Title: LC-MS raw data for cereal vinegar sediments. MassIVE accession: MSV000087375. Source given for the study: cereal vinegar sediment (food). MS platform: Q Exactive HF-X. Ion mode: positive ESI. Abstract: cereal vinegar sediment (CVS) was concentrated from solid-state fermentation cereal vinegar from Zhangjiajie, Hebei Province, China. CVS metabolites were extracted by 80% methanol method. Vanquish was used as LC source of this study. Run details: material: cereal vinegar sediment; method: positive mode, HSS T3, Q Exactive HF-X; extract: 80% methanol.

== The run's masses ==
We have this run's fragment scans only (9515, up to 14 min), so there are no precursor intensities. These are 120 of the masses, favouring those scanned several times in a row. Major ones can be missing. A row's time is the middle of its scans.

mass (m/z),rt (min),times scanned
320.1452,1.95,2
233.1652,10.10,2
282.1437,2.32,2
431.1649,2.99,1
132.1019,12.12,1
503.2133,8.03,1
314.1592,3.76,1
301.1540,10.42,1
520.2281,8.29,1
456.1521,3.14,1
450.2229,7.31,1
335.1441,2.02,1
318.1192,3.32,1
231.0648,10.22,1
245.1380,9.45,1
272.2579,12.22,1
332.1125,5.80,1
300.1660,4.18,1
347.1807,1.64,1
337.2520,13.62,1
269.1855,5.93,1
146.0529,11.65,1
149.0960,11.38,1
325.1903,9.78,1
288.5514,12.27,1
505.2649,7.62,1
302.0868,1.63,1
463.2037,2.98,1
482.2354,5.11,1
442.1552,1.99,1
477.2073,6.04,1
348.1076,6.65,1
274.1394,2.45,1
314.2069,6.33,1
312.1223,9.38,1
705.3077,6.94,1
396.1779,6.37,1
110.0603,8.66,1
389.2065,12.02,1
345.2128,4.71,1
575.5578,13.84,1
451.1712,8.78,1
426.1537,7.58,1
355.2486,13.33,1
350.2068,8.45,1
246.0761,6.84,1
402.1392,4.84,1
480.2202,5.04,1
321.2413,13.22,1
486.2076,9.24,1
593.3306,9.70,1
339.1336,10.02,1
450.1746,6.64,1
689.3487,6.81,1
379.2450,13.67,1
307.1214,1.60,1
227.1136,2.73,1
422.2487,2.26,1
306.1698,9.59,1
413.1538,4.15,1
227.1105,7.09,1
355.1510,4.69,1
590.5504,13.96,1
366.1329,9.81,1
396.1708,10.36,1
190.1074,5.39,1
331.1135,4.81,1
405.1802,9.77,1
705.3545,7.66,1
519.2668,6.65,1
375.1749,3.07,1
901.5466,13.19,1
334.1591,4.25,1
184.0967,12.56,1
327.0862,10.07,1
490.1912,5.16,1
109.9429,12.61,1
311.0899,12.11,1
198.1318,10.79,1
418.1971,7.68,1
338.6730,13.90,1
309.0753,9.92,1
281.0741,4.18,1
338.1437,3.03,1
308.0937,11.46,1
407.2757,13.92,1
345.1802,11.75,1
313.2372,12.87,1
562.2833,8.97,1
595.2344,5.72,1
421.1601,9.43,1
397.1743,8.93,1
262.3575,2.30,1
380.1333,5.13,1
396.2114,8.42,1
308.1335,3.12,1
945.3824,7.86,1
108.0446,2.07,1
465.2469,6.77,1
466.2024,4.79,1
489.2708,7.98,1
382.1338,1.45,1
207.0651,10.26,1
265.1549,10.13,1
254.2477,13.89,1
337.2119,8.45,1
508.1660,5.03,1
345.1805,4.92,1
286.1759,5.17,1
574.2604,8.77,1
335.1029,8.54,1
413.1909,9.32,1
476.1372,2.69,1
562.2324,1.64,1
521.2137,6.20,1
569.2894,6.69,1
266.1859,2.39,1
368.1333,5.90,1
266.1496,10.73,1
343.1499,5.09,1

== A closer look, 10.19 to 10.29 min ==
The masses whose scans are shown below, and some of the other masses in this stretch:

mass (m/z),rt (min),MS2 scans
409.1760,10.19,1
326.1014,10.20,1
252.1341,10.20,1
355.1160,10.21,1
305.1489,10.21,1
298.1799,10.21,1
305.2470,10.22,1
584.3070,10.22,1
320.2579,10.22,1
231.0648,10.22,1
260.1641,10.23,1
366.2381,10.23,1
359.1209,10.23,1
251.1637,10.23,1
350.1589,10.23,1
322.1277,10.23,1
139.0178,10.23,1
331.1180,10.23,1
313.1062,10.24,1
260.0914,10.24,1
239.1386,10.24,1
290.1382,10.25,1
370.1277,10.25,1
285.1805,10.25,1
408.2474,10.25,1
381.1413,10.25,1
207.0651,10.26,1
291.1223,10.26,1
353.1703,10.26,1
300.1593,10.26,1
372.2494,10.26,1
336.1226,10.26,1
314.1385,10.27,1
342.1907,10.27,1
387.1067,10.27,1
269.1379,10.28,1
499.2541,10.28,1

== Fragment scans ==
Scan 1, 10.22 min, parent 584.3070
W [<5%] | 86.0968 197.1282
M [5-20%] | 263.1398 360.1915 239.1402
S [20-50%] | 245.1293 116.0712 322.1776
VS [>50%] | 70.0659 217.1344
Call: Likely formula C30H41N5O7 ([M+H]+, ion C30H42N5O7+). (p = 0.99). Class: Polypeptides.
Fragment ions:
m/z 70.0659 C4H8N+
m/z 86.0968 C5H12N+
m/z 116.0712 C5H10NO2+
m/z 217.1344 C13H17N2O+
m/z 239.1402 C12H19N2O3+
m/z 245.1293 C14H17N2O2+
m/z 263.1398 C14H19N2O3+
m/z 322.1776 C16H24N3O4+
m/z 360.1915 C16H28N2O7+•
Chance of each structure for C30H41N5O7 [M+H]+:
12% CCC(C)C(NC(=O)C1CCC(=O)N1)C(=O)N1CCCC1C(=O)NC(Cc1ccccc1)C(=O)N1CCCC1C(=O)O (in silico)
88% none of these

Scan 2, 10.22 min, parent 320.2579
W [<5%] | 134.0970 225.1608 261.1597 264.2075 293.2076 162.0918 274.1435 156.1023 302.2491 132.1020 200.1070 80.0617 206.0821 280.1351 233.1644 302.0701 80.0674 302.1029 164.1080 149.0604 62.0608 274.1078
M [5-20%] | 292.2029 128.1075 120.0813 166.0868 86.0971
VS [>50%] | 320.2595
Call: Likely formula C20H33NO2 ([M+H]+, ion C20H34NO2+). (p = 0.84).
Fragment ions:
m/z 86.0971 C5H12N+
m/z 120.0813 C8H10N+
m/z 128.1075 C7H14NO+
m/z 132.1020 C6H14NO2+
m/z 134.0970 C9H12N+
m/z 156.1023 C8H14NO2+
m/z 162.0918 C10H12NO+
m/z 166.0868 C9H12NO2+
m/z 302.2491 C20H32NO+
m/z 320.2595 precursor

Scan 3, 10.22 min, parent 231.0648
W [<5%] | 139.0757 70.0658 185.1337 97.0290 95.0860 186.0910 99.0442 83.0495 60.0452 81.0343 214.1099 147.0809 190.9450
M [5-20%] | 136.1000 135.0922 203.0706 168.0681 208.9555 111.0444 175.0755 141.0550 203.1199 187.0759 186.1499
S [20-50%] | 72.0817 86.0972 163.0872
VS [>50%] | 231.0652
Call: Mass differences fit CO to 203.0706, CO2 to 187.0759. By mass alone: 141.0550 C7H9O3+, 111.0444 C6H7O2+, 99.0442 C5H7O2+, 97.0290 C5H5O2+, 95.0860 C7H11+, 86.0972 C5H12N+, 83.0495 C5H7O+, 81.0343 C5H5O+, 72.0817 C4H10N+, 70.0658 C4H8N+, 60.0452 C2H6NO+. Often a marker: 86.0972 (leucine or isoleucine immonium); isomers are possible. Candidate ion formulas, none certain: C9H12KN4O+, score 0.20. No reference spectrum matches.

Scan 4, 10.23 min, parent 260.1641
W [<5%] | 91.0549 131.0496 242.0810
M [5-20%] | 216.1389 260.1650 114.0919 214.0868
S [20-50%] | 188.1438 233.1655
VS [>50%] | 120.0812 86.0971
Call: Ion formula C16H22NO2+; adduct and structure open. (p = 0.94). Class: Carboxylic acids and derivatives.
Fragment ions:
m/z 86.0971 C5H12N+
m/z 114.0919 C6H12NO+
m/z 120.0812 C8H10N+
m/z 188.1438 C13H18N+
m/z 216.1389 C14H18NO+
m/z 260.1650 precursor

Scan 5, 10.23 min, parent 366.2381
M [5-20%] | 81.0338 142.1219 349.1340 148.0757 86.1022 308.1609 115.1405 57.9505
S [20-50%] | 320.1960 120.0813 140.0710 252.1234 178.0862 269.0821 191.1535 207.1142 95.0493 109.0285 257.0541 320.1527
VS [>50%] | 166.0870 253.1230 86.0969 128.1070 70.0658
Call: Ion formula probably C19H32N3O4+. (p = 0.56).
Fragment ions:
m/z 70.0658 C4H8N+
m/z 81.0338 C5H5O+
m/z 86.0969 C5H12N+
m/z 95.0493 C6H7O+
m/z 109.0285 C6H5O2+
m/z 120.0813 C8H10N+
m/z 128.1070 C7H14NO+
m/z 140.0710 C7H10NO2+
m/z 148.0757 C9H10NO+
m/z 166.0870 C9H12NO2+
m/z 178.0862 C10H12NO2+
m/z 207.1142 C11H15N2O2+
m/z 252.1234 C13H18NO4+
m/z 308.1609 C15H22N3O4+

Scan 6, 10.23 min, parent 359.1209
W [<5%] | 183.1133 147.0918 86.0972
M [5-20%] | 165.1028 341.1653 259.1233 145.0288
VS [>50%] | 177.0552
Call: Ion formula C16H20N2NaO6+; adduct and structure open. Another ion of the same compound would help confirm this. (p = 0.91).
Fragment ions:
m/z 145.0288 C9H5O2+
m/z 165.1028 C9H13N2O+
m/z 177.0552 C10H9O3+
m/z 183.1133 C9H15N2O2+

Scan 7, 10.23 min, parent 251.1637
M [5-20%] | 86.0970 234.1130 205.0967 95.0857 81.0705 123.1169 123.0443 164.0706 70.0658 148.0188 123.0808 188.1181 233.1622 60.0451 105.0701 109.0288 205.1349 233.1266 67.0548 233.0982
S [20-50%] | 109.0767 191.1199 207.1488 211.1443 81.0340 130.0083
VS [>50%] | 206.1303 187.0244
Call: By mass alone: 123.1169 C9H15+, 123.0808 C8H11O+, 123.0443 C7H7O2+, 109.0288 C6H5O2+, 105.0701 C8H9+, 95.0857 C7H11+, 86.0970 C5H12N+, 81.0705 C6H9+, 81.0340 C5H5O+, 70.0658 C4H8N+, 67.0548 C5H7+, 60.0451 C2H6NO+. Often a marker: 86.0970 (leucine or isoleucine immonium); isomers are possible. No confident formula. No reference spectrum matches.

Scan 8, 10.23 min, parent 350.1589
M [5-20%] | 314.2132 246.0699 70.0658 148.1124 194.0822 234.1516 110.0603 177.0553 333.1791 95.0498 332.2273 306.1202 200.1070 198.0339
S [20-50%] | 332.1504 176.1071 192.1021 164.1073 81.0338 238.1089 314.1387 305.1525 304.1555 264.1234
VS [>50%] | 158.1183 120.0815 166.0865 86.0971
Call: Best formula C18H23NO6 as [M+H]+; not identified further.
Fragment ions:
m/z 70.0658 C4H8N+
m/z 81.0338 C5H5O+
m/z 86.0971 C5H12N+
m/z 95.0498 C6H7O+
m/z 110.0603 C6H8NO+
m/z 120.0815 C8H10N+
m/z 148.1124 C10H14N+
m/z 158.1183 C8H16NO2+
m/z 164.1073 C10H14NO+
m/z 166.0865 C9H12NO2+
m/z 176.1071 C11H14NO+
m/z 177.0553 C10H9O3+
m/z 192.1021 C11H14NO2+
m/z 194.0822 C10H12NO3+
m/z 200.1070 C13H14NO+
m/z 238.1089 C12H16NO4+
m/z 264.1234 C14H18NO4+
m/z 304.1555 C17H22NO4+
m/z 332.1504 C18H22NO5+

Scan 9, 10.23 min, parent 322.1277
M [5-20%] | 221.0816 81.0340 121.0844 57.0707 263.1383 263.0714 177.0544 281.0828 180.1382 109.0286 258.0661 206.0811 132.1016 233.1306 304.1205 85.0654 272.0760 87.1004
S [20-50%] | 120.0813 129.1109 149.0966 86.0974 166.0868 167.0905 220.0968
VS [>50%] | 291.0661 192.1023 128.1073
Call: Likely formula C16H19NO6 ([M+H]+, ion C16H20NO6+). This scan alone may not settle the call. (p = 0.76).
Fragment ions:
m/z 57.0707 C4H9+
m/z 81.0340 C5H5O+
m/z 85.0654 C5H9O+
m/z 86.0974 C5H12N+
m/z 109.0286 C6H5O2+
m/z 120.0813 C8H10N+
m/z 128.1073 C7H14NO+
m/z 132.1016 C6H14NO2+
m/z 149.0966 C10H13O+
m/z 166.0868 C9H12NO2+
m/z 177.0544 C10H9O3+
m/z 192.1023 C11H14NO2+
m/z 221.0816 C12H13O4+
m/z 304.1205 C16H18NO5+

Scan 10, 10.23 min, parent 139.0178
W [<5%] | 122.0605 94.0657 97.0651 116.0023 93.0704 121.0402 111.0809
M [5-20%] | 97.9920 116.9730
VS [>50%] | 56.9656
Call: Reads as calcium adduct ion (CaC4H7N2O+). (p = 0.92)

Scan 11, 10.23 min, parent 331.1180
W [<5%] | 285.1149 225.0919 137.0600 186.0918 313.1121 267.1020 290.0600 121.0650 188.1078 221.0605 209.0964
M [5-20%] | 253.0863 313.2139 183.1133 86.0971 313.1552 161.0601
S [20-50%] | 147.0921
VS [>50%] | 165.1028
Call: Ion formula probably C18H19O6+. This scan alone may not settle the call. Some main peaks are unassigned, so the spectrum may be mixed.

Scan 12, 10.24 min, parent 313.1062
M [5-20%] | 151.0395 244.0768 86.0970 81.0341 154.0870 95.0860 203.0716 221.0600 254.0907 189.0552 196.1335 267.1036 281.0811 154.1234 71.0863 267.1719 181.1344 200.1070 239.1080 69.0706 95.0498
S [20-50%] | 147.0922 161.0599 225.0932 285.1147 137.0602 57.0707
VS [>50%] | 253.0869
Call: Mass differences fit CH4O to 281.0811, C2H4O2 to 253.0869, C2H2O3 to 239.1080. By mass alone: 154.1234 C9H16NO+, 154.0870 C8H12NO2+, 147.0922 C9H11N2+, 95.0860 C7H11+, 95.0498 C6H7O+, 86.0970 C5H12N+, 81.0341 C5H5O+, 71.0863 C5H11+, 69.0706 C5H9+, 57.0707 C4H9+. Often a marker: 86.0970 (leucine or isoleucine immonium); isomers are possible. No confident formula. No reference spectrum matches.

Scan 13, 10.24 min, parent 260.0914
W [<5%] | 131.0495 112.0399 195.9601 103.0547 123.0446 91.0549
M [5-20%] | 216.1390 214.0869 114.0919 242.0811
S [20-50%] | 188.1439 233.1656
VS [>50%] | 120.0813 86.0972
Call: Likely formula C14H13NO4 ([M+H]+, ion C14H14NO4+).

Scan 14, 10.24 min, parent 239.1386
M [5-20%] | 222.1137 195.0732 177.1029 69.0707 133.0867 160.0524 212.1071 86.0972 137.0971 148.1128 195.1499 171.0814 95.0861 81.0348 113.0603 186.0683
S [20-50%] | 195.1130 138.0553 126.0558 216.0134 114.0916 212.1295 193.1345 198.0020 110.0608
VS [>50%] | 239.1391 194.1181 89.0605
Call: Ion formula C12H19N2O3+; adduct and structure open. (p = 0.99).
Fragment ions:
m/z 69.0707 C5H9+
m/z 81.0348 C5H5O+
m/z 86.0972 C5H12N+
m/z 95.0861 C7H11+
m/z 110.0608 C6H8NO+
m/z 113.0603 C6H9O2+
m/z 114.0916 C6H12NO+
m/z 126.0558 C6H8NO2+
m/z 137.0971 C9H13O+
m/z 138.0553 C7H8NO2+
m/z 148.1128 C10H14N+
m/z 160.0524 C10H8O2+•
m/z 177.1029 C10H13N2O+
m/z 193.1345 C11H17N2O+
m/z 194.1181 C11H16NO2+
m/z 195.1130 C10H15N2O2+
m/z 195.1499 C11H19N2O+
m/z 212.1295 C11H18NO3+
m/z 222.1137 C12H16NO3+
m/z 239.1391 precursor

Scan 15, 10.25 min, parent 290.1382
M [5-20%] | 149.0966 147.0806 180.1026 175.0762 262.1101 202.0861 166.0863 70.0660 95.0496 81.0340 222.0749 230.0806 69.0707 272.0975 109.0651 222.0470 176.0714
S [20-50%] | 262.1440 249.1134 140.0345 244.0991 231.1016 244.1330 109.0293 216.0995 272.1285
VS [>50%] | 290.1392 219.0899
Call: Ion formula C16H20NO4+; adduct and structure open. (p = 1.00).
Fragment ions:
m/z 69.0707 C5H9+
m/z 70.0660 C4H8N+
m/z 81.0340 C5H5O+
m/z 95.0496 C6H7O+
m/z 109.0293 C6H5O2+
m/z 109.0651 C7H9O+
m/z 140.0345 C6H6NO3+
m/z 147.0806 C10H11O+
m/z 149.0966 C10H13O+
m/z 166.0863 C9H12NO2+
m/z 175.0762 C11H11O2+
m/z 176.0714 C10H10NO2+
m/z 180.1026 C10H14NO2+
m/z 219.0899 C12H13NO3+•
m/z 231.1016 C14H15O3+
m/z 249.1134 C14H17O4+
m/z 262.1440 C15H20NO3+
m/z 272.1285 C16H18NO3+
m/z 290.1392 precursor

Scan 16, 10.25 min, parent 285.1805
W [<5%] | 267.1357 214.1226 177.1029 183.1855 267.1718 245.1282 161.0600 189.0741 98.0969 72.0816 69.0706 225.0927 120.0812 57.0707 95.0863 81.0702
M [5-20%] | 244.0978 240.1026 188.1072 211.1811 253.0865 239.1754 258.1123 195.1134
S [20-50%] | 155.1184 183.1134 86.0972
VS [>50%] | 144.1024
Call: Ion formula C14H25N2O4+; adduct and structure open. (p = 0.97).
Fragment ions:
m/z 86.0972 C5H12N+
m/z 144.1024 C7H14NO2+
m/z 155.1184 C8H15N2O+
m/z 183.1134 C9H15N2O2+
m/z 183.1855 C11H23N2+
m/z 188.1072 C12H14NO+
m/z 195.1134 C10H15N2O2+
m/z 211.1811 C12H23N2O+
m/z 267.1718 C14H23N2O3+

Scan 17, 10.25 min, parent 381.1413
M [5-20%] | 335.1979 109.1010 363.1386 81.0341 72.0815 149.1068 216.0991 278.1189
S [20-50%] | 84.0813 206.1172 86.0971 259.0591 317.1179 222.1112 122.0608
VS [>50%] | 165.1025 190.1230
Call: Ion formula probably C19H22N2NaO5+. Another ion of the same compound would help confirm this. (p = 0.51).
Fragment ions:
m/z 72.0815 C4H10N+
m/z 81.0341 C5H5O+
m/z 84.0813 C5H10N+
m/z 86.0971 C5H12N+
m/z 109.1010 C8H13+
m/z 122.0608 C7H8NO+
m/z 165.1025 C9H13N2O+
m/z 190.1230 C12H16NO+
m/z 222.1112 C10H17NNaO3+
m/z 259.0591 C12H12NaO5+
m/z 278.1189 C18H16NO2+

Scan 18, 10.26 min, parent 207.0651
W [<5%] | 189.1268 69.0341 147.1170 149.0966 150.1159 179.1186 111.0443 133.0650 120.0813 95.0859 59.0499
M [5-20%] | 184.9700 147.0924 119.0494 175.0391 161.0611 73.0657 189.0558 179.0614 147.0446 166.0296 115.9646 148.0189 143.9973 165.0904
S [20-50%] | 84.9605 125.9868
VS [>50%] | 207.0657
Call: Ion formula probably C11H11O4+.

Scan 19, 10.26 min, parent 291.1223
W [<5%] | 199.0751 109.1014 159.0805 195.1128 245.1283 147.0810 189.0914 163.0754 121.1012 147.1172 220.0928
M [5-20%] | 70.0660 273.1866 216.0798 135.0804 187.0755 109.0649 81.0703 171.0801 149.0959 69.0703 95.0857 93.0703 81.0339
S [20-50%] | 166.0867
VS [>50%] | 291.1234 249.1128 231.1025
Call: Mass differences fit C2H2O to 249.1128, C2H4O2 to 231.1025. By mass alone: 147.1172 C11H15+, 121.1012 C9H13+, 109.1014 C8H13+, 109.0649 C7H9O+, 95.0857 C7H11+, 93.0703 C7H9+, 81.0703 C6H9+, 81.0339 C5H5O+, 70.0660 C4H8N+, 69.0703 C5H9+. Often a marker: 70.0660 (proline immonium); isomers are possible. No confident formula. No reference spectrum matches.

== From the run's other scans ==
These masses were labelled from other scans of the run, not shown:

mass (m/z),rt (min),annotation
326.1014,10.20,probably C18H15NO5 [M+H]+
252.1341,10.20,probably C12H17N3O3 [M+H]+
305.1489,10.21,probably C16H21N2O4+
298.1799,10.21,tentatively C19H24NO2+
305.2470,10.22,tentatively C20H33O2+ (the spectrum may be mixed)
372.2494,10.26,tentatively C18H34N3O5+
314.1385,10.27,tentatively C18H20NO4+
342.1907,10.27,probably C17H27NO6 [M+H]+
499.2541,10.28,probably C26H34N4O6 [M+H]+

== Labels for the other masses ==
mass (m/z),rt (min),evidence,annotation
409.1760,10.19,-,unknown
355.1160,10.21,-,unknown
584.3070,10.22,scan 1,probably C30H41N5O7 [M+H]+
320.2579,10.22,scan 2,probably C20H33NO2 [M+H]+
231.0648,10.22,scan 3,unknown
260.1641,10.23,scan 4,C16H22NO2+
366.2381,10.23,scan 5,tentatively C19H32N3O4+
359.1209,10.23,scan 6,probably C16H20N2NaO6+
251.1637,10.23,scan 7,unknown
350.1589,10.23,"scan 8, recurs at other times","probably C18H23NO6 [M+H]+ (perhaps background, or a peak's tail)"
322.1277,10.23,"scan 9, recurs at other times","probably C16H19NO6 [M+H]+ (perhaps background, or a peak's tail)"
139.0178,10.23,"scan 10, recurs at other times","probably a calcium adduct ion (perhaps background, or a peak's tail)"
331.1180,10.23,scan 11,tentatively C18H19O6+ (the spectrum may be mixed)
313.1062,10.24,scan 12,unknown
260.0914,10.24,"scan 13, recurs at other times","probably C14H13NO4 [M+H]+ (perhaps background, or a peak's tail)"
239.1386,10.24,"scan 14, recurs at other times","C12H19N2O3+ (perhaps background, or a peak's tail)"
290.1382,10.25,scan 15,C16H20NO4+
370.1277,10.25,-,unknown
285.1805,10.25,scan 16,C14H25N2O4+
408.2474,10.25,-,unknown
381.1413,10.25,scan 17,tentatively C19H22N2NaO5+
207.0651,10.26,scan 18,tentatively C11H11O4+
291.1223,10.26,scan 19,unknown
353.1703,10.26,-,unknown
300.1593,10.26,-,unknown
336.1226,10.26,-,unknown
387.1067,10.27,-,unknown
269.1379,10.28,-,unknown